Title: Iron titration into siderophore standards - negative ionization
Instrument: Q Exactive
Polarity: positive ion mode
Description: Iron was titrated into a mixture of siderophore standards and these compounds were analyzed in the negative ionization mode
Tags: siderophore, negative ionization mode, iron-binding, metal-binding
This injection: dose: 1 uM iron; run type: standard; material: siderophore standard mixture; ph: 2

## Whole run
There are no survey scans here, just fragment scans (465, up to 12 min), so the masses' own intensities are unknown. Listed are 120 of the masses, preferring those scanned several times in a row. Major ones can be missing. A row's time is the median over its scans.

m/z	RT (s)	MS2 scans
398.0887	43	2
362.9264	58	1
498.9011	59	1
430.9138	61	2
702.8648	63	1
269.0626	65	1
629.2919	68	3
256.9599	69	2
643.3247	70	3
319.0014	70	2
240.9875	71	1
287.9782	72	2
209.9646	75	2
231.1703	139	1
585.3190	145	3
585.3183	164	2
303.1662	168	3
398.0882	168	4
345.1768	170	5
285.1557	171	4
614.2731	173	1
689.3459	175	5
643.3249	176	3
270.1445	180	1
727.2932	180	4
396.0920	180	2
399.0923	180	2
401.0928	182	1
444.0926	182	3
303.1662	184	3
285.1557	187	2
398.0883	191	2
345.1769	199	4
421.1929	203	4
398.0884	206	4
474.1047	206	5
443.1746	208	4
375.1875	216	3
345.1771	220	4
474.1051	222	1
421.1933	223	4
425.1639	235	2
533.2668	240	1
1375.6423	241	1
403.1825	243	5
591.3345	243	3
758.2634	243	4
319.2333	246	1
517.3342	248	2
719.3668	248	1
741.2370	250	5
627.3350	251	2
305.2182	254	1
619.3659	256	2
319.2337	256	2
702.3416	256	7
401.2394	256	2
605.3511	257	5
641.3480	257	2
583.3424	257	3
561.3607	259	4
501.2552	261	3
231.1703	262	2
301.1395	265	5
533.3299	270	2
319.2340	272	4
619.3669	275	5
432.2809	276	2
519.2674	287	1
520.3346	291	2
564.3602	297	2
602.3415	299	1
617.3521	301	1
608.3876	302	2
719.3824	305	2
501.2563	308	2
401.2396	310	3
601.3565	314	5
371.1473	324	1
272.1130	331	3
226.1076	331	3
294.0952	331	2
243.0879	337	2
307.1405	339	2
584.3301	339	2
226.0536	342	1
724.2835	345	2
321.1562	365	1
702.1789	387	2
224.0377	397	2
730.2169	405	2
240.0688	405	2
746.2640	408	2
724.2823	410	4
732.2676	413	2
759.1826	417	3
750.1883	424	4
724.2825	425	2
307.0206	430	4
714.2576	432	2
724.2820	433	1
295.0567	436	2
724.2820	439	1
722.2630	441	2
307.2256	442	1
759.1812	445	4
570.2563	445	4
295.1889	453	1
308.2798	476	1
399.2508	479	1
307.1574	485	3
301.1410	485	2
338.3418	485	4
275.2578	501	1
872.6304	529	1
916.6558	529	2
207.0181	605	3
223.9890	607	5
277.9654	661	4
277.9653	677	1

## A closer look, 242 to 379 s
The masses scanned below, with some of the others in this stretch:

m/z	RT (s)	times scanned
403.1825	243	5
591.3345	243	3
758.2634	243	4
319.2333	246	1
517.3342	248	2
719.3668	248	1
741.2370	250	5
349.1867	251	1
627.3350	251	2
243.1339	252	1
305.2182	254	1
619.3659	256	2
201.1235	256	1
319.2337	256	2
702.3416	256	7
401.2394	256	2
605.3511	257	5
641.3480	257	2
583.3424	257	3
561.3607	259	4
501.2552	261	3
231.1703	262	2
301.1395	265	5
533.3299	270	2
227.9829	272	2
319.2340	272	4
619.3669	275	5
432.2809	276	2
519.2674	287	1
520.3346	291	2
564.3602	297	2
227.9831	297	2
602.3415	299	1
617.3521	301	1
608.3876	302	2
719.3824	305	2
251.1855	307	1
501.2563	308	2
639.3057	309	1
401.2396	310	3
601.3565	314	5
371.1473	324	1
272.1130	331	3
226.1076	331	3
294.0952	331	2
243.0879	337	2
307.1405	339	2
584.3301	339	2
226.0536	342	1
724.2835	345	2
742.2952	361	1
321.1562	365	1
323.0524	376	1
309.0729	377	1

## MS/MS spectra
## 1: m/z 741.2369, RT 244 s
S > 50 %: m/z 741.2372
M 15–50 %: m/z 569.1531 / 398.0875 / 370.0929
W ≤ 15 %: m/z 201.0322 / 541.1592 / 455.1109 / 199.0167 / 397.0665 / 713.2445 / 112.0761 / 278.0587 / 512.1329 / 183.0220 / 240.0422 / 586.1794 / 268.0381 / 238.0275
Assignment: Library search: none. No confident formula. Precursor loses CO to 713.2445. Small ions: 112.0761 C6H10NO+.

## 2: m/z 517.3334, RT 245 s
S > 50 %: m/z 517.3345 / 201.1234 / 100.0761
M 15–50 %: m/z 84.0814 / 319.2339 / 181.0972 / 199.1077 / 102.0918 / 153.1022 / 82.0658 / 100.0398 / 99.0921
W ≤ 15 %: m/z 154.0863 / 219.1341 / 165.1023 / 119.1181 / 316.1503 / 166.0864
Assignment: Assigned ions: 201.1234 C9H17N2O3+, 100.0761 C5H10NO+. Tentatively abloxime / IC202C, NCCCCCN(O)C(=O)CCC(=O)NCCCCCN(O)C(=O)CCC(=O)NCCCCC=NO or a related isomer (C23H44N6O7, [M+H]+).
Structure candidates for C23H44N6O7 [M+H]+, most likely first: abloxime / IC202C, NCCCCCN(O)C(=O)CCC(=O)NCCCCCN(O)C(=O)CCC(=O)NCCCCC=NO, p=21%; not listed, p=79%

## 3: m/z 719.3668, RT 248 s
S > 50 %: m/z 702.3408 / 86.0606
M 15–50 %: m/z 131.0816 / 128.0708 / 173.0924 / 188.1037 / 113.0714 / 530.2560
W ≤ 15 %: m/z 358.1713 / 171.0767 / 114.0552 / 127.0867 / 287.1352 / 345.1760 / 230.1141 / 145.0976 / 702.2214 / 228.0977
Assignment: Best ion formula, uncertain: C28H51N10O12+. Another ion of the same compound would help confirm this.

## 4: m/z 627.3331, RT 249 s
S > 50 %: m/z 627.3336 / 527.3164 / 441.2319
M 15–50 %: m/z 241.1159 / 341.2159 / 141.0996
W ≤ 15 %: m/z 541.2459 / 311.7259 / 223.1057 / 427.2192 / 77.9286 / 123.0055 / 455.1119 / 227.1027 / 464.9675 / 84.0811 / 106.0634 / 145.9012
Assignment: Assigned product ions: 527.3164 C22H44N6NaO7+, 241.1159 C9H18N2NaO4+. [M+Na]+ of C26H48N6O10; best candidate, uncertain: NCCCCN(O)C(=O)CCC(=O)NCCCCCN(O)C(=O)CCC(=O)NCCCCCN(O)C(=O)CCC(=O)O.
Structure candidates for C26H48N6O10 [M+Na]+, most likely first: NCCCCN(O)C(=O)CCC(=O)NCCCCCN(O)C(=O)CCC(=O)NCCCCCN(O)C(=O)CCC(=O)O, p=54%; not listed, p=46%

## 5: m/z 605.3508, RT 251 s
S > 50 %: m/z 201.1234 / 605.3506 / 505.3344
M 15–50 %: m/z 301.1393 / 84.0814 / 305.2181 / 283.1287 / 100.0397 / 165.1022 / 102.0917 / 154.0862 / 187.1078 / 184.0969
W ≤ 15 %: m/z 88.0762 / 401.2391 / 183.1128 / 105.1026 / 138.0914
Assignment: Fragments: 505.3344 C22H45N6O7+, 201.1234 C9H17N2O3+. Tentatively NCCCCN(O)C(=O)CCC(=O)NCCCCCN(O)C(=O)CCC(=O)NCCCCCN(O)C(=O)CCC(=O)O or a related isomer (C26H48N6O10, [M+H]+). Class: Fatty Acyls.
Structure candidates for C26H48N6O10 [M+H]+, most likely first: NCCCCN(O)C(=O)CCC(=O)NCCCCCN(O)C(=O)CCC(=O)NCCCCCN(O)C(=O)CCC(=O)O, p=28%; NCCCCCN(O)C(=O)CCC(=O)NCCCCCN(O)C(=O)CCC(=O)NCCCCN(O)C(=O)CCC(=O)O, p=24%; NCCCCCN(O)C(=O)CCC(=O)NCCCCN(O)C(=O)CCC(=O)NCCCCCN(O)C(=O)CCC(=O)O, p=6%; not listed, p=42%

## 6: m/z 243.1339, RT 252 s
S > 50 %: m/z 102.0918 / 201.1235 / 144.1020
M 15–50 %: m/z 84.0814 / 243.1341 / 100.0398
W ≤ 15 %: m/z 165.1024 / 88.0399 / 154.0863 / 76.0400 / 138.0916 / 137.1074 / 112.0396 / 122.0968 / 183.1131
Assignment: Assigned product ions: 201.1235 C9H17N2O3+, 144.1020 C7H14NO2+, 102.0918 C5H12NO+. [M+H]+ of C11H18N2O4; best candidate, uncertain: CC(=O)N(O)CCCCCn1c(O)ccc1O.
Structure candidates for C11H18N2O4 [M+H]+, most likely first: CC(=O)N(O)CCCCCn1c(O)ccc1O, p=69%; not listed, p=31%

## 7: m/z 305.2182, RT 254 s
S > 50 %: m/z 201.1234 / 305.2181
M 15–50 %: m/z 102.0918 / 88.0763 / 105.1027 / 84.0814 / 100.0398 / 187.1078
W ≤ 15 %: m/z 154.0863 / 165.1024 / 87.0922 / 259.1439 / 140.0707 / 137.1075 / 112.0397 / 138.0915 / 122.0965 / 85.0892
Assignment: Peaks explained: 201.1234 C9H17N2O3+, 102.0918 C5H12NO+. Likely formula C13H28N4O4 ([M+H]+, ion C13H29N4O4+).
Structure candidates for C13H28N4O4 [M+H]+, most likely first: NCCCCN(O)C(=O)CCC(=O)NCCCCCNO (in silico), p=15%; NCCCCCN(O)C(=O)CCC(=O)NCCCCNO (in silico), p=5%; not listed, p=80%

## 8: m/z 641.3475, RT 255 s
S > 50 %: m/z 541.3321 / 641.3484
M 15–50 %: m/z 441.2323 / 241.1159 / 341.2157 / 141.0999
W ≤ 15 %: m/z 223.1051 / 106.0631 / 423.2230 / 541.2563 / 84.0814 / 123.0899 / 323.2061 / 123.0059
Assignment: Assigned ions: 241.1159 C9H18N2NaO4+, 141.0999 C5H14N2NaO+, 106.0631 C5H9NNa+. Tentatively Desferrioxamine G1, NCCCCCN(O)C(=O)CCC(O)=NCCCCCN(O)C(=O)CCC(O)=NCCCCCN(O)C(=O)CCC(=O)O or a related isomer (C27H50N6O10, [M+Na]+). Class: Fatty Acyls.
Structure candidates for C27H50N6O10 [M+Na]+, most likely first: Desferrioxamine G1, NCCCCCN(O)C(=O)CCC(O)=NCCCCCN(O)C(=O)CCC(O)=NCCCCCN(O)C(=O)CCC(=O)O, p=39%; not listed, p=61%

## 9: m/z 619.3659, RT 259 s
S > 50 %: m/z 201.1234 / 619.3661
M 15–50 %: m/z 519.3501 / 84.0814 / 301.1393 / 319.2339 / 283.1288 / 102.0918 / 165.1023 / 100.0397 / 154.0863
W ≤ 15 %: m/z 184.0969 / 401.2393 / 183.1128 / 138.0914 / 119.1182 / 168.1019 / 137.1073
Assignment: Comes out with scan 8, and the two masses fit one molecule, C27H50N6O10, as [M+Na]+ there and [M+H]+ here. Fragment formulas: 519.3501 C23H47N6O7+, 201.1234 C9H17N2O3+. [M+H]+ of C27H50N6O10; best candidate, uncertain: Desferrioxamine G1, NCCCCCN(O)C(=O)CCC(O)=NCCCCCN(O)C(=O)CCC(O)=NCCCCCN(O)C(=O)CCC(=O)O. Class: Fatty Acyls.
Structure candidates for C27H50N6O10 [M+H]+, most likely first: Desferrioxamine G1, NCCCCCN(O)C(=O)CCC(O)=NCCCCCN(O)C(=O)CCC(O)=NCCCCCN(O)C(=O)CCC(=O)O, p=60%; not listed, p=40%

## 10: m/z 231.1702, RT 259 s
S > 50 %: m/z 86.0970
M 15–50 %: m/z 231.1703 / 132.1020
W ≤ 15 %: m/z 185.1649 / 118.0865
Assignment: Assigned ions: 185.1649 C10H21N2O+, 132.1020 C6H14NO2+, 86.0970 C5H12N+. Tentatively H-Ile-Val-OH, CCC(C)C(N)C(=O)NC(C(=O)O)C(C)C or a related isomer (C11H22N2O3, [M+H]+). Class: Carboxylic acids and derivatives.
Structure candidates for C11H22N2O3 [M+H]+, most likely first: H-Ile-Val-OH, CCC(C)C(N)C(=O)NC(C(=O)O)C(C)C, p=42%; Leucylvaline, CC(C)CC(N)C(=O)NC(C(=O)O)C(C)C, p=6%; not listed, p=52%

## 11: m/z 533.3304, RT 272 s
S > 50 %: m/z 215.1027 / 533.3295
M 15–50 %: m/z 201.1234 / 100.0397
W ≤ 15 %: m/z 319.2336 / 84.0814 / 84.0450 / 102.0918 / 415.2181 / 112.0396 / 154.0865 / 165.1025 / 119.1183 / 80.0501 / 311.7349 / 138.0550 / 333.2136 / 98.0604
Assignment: Assigned product ions: 215.1027 C9H15N2O4+, 201.1234 C9H17N2O3+. Likely formula C23H44N6O8 ([M+H]+, ion C23H45N6O8+). Class: Fatty Acyls.

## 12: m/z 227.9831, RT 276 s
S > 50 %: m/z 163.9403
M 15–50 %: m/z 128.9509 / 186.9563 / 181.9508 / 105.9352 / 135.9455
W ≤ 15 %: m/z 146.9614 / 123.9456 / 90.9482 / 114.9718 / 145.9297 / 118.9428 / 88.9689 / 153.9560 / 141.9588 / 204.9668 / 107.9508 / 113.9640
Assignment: Reads as inorganic or metal-containing ion.

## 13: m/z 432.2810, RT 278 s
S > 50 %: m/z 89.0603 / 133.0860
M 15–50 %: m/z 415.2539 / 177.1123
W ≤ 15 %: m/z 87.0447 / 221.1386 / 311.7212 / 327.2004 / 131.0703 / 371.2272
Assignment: Fragment formulas: 415.2539 C18H39O10+, 177.1123 C8H17O4+, 133.0860 C6H13O3+, 89.0603 C4H9O2+. Likely Nonaethylene glycol, OCCOCCOCCOCCOCCOCCOCCOCCOCCO (C18H38O10, [M+NH4]+). Class: Organooxygen compounds.
Structure candidates for C18H38O10 [M+NH4]+, most likely first: Nonaethylene glycol, OCCOCCOCCOCCOCCOCCOCCOCCOCCO, p=77%; not listed, p=23%

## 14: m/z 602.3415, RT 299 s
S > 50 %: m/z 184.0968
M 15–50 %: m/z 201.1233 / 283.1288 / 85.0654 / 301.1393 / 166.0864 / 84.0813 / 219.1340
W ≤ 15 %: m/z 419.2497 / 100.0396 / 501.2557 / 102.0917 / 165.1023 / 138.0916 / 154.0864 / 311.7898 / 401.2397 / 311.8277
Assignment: Assigned product ions: 301.1393 C13H21N2O6+, 283.1288 C13H19N2O5+, 201.1233 C9H17N2O3+, 184.0968 C9H14NO3+, 166.0864 C9H12NO2+, 85.0654 C5H9O+. Tentatively O=C1CCC(=O)N(O)CCCCCNC(=O)CCC(=O)N(O)CCCCCOC(=O)CCC(=O)N(O)CCCCCN1 or a related isomer (C27H47N5O10, [M+H]+).
Structure candidates for C27H47N5O10 [M+H]+, most likely first: O=C1CCC(=O)N(O)CCCCCNC(=O)CCC(=O)N(O)CCCCCOC(=O)CCC(=O)N(O)CCCCCN1, p=28%; not listed, p=72%

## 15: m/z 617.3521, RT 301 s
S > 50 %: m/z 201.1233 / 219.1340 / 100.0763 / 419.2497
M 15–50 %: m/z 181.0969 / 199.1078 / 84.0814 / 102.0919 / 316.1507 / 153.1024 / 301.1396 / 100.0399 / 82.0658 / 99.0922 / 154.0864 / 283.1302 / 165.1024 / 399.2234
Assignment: Peaks explained: 419.2497 C18H35N4O7+, 219.1340 C9H19N2O4+, 201.1233 C9H17N2O3+, 100.0763 C5H10NO+. Tentatively O=C1CCC(=O)N(O)CCCCCNC(=O)CCC(=O)N(O)CCCCCN(O)C(=O)CCC(=O)N(O)CCCCCN1 or a related isomer (C27H48N6O10, [M+H]+).

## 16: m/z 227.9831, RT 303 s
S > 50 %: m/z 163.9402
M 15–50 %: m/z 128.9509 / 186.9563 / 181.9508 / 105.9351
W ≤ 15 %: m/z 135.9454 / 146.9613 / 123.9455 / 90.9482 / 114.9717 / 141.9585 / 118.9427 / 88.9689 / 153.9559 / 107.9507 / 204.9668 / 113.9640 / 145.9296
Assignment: Reads as inorganic or metal-containing ion.

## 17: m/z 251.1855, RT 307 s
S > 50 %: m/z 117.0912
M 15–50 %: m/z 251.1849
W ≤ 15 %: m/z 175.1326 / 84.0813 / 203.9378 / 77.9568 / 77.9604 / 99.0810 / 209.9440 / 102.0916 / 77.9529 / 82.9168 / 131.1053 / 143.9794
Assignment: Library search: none. Tentative formulas, best first: C12H27O5+ 0.57. Top candidate: [M+H]+ of C12H26O5. If C12H27O5+: fragments: 175.1326 C9H19O3+, 117.0912 C6H13O2+, 99.0810 C6H11O+.

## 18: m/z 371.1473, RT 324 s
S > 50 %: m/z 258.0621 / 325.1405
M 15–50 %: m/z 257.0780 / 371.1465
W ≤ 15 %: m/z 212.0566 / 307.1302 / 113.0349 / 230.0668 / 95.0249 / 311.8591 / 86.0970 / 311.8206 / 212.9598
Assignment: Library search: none. Tentative formulas, best first: C17H19N6O4+ 0.19. Small ions: 113.0349 C4H5N2O2+.

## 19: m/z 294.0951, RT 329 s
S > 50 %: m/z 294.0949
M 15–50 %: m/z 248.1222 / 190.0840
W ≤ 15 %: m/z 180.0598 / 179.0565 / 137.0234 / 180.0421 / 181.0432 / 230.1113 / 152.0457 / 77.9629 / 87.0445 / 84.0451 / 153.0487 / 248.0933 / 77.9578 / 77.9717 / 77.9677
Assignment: Ion formula C12H17NNaO6+; adduct and structure open. Another ion of the same compound would help confirm this.

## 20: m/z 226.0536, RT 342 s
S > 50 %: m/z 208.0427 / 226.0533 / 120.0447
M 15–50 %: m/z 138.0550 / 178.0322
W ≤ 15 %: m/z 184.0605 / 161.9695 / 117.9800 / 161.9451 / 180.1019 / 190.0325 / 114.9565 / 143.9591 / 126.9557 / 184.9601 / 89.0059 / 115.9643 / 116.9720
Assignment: Likely formula C10H11NO3S ([M+H]+, ion C10H12NO3S+). A better scan would help confirm this.
Structure candidates for C10H11NO3S [M+H]+, most likely first: OCC1N=C(c2ccccc2O)SC1O (in silico), p=5%; Oc1ccccc1C1=NC(C(O)O)CS1 (in silico), p=4%; OCC1(O)CSC(c2ccccc2O)=N1 (in silico), p=3%; not listed, p=88%

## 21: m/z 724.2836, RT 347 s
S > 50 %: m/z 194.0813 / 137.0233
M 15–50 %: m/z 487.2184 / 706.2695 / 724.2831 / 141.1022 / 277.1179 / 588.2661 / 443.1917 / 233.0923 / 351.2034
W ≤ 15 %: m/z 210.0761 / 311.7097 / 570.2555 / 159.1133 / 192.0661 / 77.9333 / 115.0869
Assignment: Best ion formula, uncertain: C35H42N5O12+.

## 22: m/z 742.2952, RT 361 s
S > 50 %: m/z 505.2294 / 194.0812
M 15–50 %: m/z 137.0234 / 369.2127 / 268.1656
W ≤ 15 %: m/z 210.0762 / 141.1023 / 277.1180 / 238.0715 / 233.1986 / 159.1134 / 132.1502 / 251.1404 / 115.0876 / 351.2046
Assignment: Fragments: 268.1656 C13H22N3O3+, 194.0812 C10H12NO3+, 137.0234 C7H5O3+. [M+H]+ of C35H43N5O13; best candidate, uncertain: CC(O)C(NC(=O)c1cccc(O)c1O)C(=O)NCCCN(CCCNC(=O)c1cccc(O)c1O)C(=O)C(NC(=O)c1cccc(O)c1O)C(C)O.
Structure candidates for C35H43N5O13 [M+H]+, most likely first: CC(O)C(NC(=O)c1cccc(O)c1O)C(=O)NCCCN(CCCNC(=O)c1cccc(O)c1O)C(=O)C(NC(=O)c1cccc(O)c1O)C(C)O, p=54%; not listed, p=46%

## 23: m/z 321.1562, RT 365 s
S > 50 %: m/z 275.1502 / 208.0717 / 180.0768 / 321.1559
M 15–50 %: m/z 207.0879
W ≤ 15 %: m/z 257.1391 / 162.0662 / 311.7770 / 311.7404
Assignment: Peaks explained: 275.1502 C14H19N4O2+, 208.0717 C9H10N3O3+. Likely formula C15H20N4O4 ([M+H]+, ion C15H21N4O4+). Class: Carboxylic acids and derivatives.
Structure candidates for C15H20N4O4 [M+H]+, most likely first: CCC(C)C(NC(=O)c1cc(=O)c2c(C)nn(C)c2[nH]1)C(=O)O (in silico), p=10%; CCC(C)C(NC(=O)c1cc(C)nc2c1c(=O)[nH]n2C)C(=O)O (in silico), p=5%; not listed, p=85%

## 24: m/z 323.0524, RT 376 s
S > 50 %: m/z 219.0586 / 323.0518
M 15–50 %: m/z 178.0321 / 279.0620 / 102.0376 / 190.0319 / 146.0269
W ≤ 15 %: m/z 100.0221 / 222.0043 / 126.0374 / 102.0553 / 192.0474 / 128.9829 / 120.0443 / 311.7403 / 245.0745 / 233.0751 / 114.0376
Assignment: Assigned ions: 219.0586 C11H11N2OS+, 178.0321 C9H8NOS+. Likely CN1C(C(=O)O)CSC1c1csc(-c2ccccc2O)n1 (C14H14N2O3S2, [M+H]+). Class: Carboxylic acids and derivatives.
Structure candidates for C14H14N2O3S2 [M+H]+, most likely first: CN1C(C(=O)O)CSC1c1csc(-c2ccccc2O)n1, p=72%; not listed, p=28%

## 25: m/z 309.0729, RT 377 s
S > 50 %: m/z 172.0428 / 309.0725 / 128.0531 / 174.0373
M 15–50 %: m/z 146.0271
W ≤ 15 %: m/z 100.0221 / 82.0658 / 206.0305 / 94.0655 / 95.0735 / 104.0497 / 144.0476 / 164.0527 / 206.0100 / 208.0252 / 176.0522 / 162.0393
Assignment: Fragments: 174.0373 C10H8NS+, 172.0428 C7H10NO2S+, 146.0271 C5H8NO2S+, 128.0531 C6H10NS+, 100.0221 C4H6NS+, 82.0658 C5H8N+. [M+H]+ of C14H16N2O2S2; best candidate, uncertain: CN1C(C(=O)O)CSC1C1CSC(c2ccccc2)=N1. Class: Carboxylic acids and derivatives.
Structure candidates for C14H16N2O2S2 [M+H]+, most likely first: CN1C(C(=O)O)CSC1C1CSC(c2ccccc2)=N1, p=60%; not listed, p=40%

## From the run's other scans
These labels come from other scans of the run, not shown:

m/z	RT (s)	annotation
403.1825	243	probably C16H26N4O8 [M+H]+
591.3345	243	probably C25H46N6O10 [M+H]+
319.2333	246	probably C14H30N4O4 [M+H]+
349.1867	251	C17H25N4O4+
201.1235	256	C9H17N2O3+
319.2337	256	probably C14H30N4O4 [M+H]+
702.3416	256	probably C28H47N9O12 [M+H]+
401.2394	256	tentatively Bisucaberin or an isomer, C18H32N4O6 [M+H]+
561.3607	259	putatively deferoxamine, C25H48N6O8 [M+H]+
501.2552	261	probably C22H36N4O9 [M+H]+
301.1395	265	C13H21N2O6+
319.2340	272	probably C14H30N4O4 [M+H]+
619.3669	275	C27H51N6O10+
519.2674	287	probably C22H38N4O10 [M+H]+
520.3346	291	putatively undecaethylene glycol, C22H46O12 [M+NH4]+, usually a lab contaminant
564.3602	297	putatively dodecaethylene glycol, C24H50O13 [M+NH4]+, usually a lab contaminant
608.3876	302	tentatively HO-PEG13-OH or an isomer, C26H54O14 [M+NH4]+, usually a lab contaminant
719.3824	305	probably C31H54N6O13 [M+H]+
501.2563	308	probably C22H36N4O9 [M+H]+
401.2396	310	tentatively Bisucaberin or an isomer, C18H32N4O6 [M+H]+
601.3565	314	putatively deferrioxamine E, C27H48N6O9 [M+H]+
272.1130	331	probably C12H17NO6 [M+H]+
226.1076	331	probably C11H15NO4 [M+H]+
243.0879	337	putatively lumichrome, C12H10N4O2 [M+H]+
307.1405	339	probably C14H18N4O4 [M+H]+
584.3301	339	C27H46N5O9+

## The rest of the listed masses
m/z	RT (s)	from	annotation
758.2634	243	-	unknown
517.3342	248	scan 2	tentatively abloxime / IC202C or an isomer, C23H44N6O7 [M+H]+
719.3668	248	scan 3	tentatively C28H51N10O12+
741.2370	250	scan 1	unknown
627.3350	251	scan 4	tentatively NCCCCN(O)C(=O)CCC(=O)NCCCCCN(O)C(=O)CCC(=O)NCCCCCN(O)C(=O)CCC(=O)O, C26H48N6O10 [M+Na]+
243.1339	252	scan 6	tentatively CC(=O)N(O)CCCCCn1c(O)ccc1O, C11H18N2O4 [M+H]+
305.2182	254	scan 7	probably C13H28N4O4 [M+H]+
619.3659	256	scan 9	tentatively Desferrioxamine G1, C27H50N6O10 [M+H]+
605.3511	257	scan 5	tentatively NCCCCN(O)C(=O)CCC(=O)NCCCCCN(O)C(=O)CCC(=O)NCCCCCN(O)C(=O)CCC(=O)O or an isomer, C26H48N6O10 [M+H]+
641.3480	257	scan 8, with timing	probably [M+Na]+ of the molecule that gives 619.3659 (tentatively Desferrioxamine G1)
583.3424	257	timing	probably [M+Na]+ of the molecule that gives 561.3607 (putatively deferoxamine)
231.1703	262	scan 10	tentatively H-Ile-Val-OH or an isomer, C11H22N2O3 [M+H]+
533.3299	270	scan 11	probably C23H44N6O8 [M+H]+
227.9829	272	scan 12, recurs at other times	probably an inorganic or metal-containing ion (perhaps background, or a peak's tail)
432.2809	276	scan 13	likely Nonaethylene glycol, C18H38O10 [M+NH4]+, usually a lab contaminant
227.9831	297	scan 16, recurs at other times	probably an inorganic or metal-containing ion (perhaps background, or a peak's tail)
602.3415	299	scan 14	tentatively O=C1CCC(=O)N(O)CCCCCNC(=O)CCC(=O)N(O)CCCCCOC(=O)CCC(=O)N(O)CCCCCN1 or an isomer, C27H47N5O10 [M+H]+
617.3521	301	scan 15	tentatively O=C1CCC(=O)N(O)CCCCCNC(=O)CCC(=O)N(O)CCCCCN(O)C(=O)CCC(=O)N(O)CCCCCN1 or an isomer, C27H48N6O10 [M+H]+
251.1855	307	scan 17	unknown
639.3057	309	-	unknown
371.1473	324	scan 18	unknown
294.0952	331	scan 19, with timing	probably [M+Na]+ of the molecule that gives 272.1130 (C12H17NO6)
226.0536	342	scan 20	probably C10H11NO3S [M+H]+
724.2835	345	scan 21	tentatively C35H42N5O12+
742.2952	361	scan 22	tentatively CC(O)C(NC(=O)c1cccc(O)c1O)C(=O)NCCCN(CCCNC(=O)c1cccc(O)c1O)C(=O)C(NC(=O)c1cccc(O)c1O)C(C)O, C35H43N5O13 [M+H]+
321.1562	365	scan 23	probably C15H20N4O4 [M+H]+
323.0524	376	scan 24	likely CN1C(C(=O)O)CSC1c1csc(-c2ccccc2O)n1, C14H14N2O3S2 [M+H]+
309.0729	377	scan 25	tentatively CN1C(C(=O)O)CSC1C1CSC(c2ccccc2)=N1, C14H16N2O2S2 [M+H]+

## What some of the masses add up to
- At 256 s, 2 masses probably come from one molecule, tentatively Desferrioxamine G1 (C27H50N6O10): 619.3659 [M+H]+ and 641.3480 [M+Na]+.
- At 259 s, 2 masses probably come from one molecule, putatively deferoxamine (C25H48N6O8): 561.3607 [M+H]+ and 583.3424 [M+Na]+.
- At 331 s, 2 masses probably come from one molecule, C12H17NO6: 272.1130 [M+H]+ and 294.0952 [M+Na]+.